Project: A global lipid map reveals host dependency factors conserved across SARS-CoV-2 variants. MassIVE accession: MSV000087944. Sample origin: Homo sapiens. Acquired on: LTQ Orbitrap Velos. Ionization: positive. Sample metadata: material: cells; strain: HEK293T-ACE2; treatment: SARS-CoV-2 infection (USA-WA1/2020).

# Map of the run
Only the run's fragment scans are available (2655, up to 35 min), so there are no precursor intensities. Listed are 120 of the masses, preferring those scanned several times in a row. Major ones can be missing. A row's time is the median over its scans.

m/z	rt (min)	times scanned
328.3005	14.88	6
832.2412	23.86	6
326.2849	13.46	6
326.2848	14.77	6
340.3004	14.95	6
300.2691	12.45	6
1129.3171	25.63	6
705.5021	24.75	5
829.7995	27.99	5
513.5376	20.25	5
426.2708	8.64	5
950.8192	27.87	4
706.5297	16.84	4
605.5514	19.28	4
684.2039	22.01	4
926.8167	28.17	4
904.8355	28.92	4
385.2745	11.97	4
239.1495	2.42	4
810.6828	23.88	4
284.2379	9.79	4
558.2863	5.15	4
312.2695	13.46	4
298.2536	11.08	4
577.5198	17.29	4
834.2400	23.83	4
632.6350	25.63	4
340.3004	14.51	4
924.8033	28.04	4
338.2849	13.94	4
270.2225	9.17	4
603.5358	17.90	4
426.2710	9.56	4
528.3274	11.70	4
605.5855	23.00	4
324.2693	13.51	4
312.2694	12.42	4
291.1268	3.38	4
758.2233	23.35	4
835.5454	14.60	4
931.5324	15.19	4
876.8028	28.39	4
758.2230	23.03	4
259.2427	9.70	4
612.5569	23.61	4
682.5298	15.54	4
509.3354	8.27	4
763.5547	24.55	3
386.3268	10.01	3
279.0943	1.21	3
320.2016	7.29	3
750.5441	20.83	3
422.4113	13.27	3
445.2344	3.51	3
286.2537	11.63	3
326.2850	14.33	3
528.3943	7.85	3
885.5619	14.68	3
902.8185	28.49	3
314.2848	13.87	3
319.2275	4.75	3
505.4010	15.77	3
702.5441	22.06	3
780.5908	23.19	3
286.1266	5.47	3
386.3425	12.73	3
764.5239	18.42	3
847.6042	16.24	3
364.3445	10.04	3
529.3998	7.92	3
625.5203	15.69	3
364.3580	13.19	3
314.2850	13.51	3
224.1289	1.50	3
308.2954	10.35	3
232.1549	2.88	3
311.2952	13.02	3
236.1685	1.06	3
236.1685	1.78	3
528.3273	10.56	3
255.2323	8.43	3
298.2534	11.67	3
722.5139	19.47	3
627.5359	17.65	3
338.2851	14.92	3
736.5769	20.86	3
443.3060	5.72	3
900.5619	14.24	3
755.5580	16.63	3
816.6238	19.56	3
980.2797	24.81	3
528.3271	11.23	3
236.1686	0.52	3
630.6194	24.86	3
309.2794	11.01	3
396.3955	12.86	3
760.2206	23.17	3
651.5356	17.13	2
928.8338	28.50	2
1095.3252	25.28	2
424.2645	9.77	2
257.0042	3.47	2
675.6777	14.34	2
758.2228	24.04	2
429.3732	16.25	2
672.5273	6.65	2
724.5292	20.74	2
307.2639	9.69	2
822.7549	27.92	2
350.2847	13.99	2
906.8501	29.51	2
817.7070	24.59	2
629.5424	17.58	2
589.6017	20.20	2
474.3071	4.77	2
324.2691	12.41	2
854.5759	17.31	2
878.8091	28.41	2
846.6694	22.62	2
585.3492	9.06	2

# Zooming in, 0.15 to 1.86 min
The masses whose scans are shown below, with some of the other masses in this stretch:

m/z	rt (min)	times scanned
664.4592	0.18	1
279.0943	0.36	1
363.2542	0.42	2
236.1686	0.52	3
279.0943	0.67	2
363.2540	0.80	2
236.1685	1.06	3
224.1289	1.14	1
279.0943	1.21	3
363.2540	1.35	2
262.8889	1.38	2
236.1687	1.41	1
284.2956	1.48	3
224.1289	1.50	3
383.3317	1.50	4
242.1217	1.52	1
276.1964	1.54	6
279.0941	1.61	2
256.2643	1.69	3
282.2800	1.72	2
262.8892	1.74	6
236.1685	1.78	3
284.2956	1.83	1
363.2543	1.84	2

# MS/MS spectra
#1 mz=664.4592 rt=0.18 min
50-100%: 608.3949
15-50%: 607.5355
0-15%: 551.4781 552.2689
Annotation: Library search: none. Tentative formulas, best first: C41H62NO6+ 0.18.

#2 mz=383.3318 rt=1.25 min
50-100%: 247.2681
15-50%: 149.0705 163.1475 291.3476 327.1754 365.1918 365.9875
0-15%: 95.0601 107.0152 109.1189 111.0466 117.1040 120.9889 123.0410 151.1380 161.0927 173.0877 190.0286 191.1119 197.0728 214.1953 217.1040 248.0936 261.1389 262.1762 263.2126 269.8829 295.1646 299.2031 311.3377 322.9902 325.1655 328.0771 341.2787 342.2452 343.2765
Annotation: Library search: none. Formula: undetermined. Fragments with one fitting formula: 161.0927 C6H13N2O3+, 95.0601 C5H7N2+.

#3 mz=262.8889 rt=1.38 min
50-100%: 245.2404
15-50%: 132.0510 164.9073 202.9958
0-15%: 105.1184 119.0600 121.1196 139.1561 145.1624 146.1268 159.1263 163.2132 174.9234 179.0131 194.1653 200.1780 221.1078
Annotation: Likely inorganic or metal-containing ion. This scan alone may not settle the call.

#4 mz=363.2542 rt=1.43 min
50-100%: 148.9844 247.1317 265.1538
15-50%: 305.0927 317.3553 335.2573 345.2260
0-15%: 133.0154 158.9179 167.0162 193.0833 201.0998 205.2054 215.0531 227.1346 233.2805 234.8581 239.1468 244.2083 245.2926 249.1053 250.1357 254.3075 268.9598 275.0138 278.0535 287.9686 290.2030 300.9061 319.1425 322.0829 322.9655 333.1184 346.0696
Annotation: Best ion formula, uncertain: C22H35O4+. This scan alone may not settle the call. Some main peaks are unassigned, so the spectrum may be mixed.

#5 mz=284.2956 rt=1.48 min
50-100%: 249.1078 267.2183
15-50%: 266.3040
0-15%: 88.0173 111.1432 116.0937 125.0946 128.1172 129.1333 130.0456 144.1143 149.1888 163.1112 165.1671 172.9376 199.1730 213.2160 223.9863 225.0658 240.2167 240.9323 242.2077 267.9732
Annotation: Best ion formula, uncertain: C18H38NO+. Some main peaks are unassigned, so the spectrum may be mixed.

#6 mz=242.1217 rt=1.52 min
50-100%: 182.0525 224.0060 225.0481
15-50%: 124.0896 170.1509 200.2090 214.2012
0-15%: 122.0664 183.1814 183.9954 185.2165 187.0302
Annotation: Best ion formula, uncertain: C12H20NO2S+. This scan alone may not settle the call. Some main peaks are unassigned, so the spectrum may be mixed.

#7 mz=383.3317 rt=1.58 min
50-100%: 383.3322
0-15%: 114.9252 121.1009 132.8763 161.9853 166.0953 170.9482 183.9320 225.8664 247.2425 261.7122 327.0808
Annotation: Best ion formula, uncertain: C27H43O+.

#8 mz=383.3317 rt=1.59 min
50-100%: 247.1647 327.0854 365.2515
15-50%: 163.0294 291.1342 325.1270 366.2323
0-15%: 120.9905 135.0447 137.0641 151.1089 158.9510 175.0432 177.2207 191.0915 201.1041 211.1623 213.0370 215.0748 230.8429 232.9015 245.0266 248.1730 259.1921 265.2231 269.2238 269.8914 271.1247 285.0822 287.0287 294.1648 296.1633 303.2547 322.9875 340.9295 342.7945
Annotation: Best ion formula, uncertain: C27H43O+. This scan alone may not settle the call. Some main peaks are unassigned, so the spectrum may be mixed.

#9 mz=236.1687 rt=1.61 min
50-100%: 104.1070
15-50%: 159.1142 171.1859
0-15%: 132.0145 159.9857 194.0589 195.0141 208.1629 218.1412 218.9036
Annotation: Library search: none. Formula: undetermined. Fragments with one fitting formula: 104.1070 C5H14NO+.

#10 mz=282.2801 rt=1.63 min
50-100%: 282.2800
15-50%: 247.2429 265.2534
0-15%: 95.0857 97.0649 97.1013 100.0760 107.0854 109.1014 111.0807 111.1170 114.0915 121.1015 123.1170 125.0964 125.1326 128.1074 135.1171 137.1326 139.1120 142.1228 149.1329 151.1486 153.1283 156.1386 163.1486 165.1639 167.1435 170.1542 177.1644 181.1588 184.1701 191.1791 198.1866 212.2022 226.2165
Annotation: Tentatively the lipid FA 18:1 amide (C18H35NO, [M+H]+).

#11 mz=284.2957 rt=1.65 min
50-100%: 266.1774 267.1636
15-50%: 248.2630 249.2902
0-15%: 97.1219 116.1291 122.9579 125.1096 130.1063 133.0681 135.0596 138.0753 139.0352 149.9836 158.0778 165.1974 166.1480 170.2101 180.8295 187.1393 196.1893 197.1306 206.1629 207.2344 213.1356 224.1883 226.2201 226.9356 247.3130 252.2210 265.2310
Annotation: Best ion formula, uncertain: C18H38NO+. Some main peaks are unassigned, so the spectrum may be mixed.

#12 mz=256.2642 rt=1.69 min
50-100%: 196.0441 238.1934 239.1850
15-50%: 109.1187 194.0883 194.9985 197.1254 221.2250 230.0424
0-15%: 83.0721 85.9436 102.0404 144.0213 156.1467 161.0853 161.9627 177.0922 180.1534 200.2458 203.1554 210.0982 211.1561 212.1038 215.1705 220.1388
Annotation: Best ion formula, uncertain: C16H34NO+. Some main peaks are unassigned, so the spectrum may be mixed.

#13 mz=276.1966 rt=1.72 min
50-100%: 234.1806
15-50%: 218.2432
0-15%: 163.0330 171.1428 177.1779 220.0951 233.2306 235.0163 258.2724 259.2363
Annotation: Best ion formula, uncertain: C17H26NO2+. Some main peaks are unassigned, so the spectrum may be mixed.

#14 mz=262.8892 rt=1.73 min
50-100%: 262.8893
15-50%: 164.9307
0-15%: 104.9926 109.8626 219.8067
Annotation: Likely inorganic or metal-containing ion.

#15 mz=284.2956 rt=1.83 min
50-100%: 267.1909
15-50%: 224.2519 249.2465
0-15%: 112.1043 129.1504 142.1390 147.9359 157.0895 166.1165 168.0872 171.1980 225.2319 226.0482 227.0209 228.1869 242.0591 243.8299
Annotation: Best ion formula, uncertain: C18H38NO+. Some main peaks are unassigned, so the spectrum may be mixed.

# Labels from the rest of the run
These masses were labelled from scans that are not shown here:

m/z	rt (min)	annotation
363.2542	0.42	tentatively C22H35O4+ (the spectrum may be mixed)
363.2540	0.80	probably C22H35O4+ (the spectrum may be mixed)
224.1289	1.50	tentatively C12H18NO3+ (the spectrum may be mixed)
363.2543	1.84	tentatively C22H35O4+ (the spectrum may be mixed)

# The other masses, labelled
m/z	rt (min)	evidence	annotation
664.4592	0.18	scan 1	unassigned
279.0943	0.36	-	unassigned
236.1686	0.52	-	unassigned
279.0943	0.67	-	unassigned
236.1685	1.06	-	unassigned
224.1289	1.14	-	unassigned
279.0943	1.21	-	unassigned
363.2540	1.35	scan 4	tentatively C22H35O4+ (the spectrum may be mixed)
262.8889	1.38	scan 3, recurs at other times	probably an inorganic or metal-containing ion (perhaps background, or a peak's tail)
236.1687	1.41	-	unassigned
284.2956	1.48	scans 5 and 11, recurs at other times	tentatively C18H38NO+ (the spectrum may be mixed) (perhaps background, or a peak's tail)
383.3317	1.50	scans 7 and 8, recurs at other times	tentatively C27H43O+ (perhaps background, or a peak's tail)
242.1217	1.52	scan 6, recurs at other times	tentatively C12H20NO2S+ (the spectrum may be mixed) (perhaps background, or a peak's tail)
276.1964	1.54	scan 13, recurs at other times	tentatively C17H26NO2+ (the spectrum may be mixed) (perhaps background, or a peak's tail)
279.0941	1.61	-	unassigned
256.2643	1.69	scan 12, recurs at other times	tentatively C16H34NO+ (the spectrum may be mixed) (perhaps background, or a peak's tail)
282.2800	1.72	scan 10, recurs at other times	tentatively FA 18:1 amide, C18H35NO [M+H]+, usually a lab contaminant (perhaps background, or a peak's tail)
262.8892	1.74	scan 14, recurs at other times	probably an inorganic or metal-containing ion (perhaps background, or a peak's tail)
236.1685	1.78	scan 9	unassigned
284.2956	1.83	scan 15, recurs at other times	tentatively C18H38NO+ (the spectrum may be mixed) (perhaps background, or a peak's tail)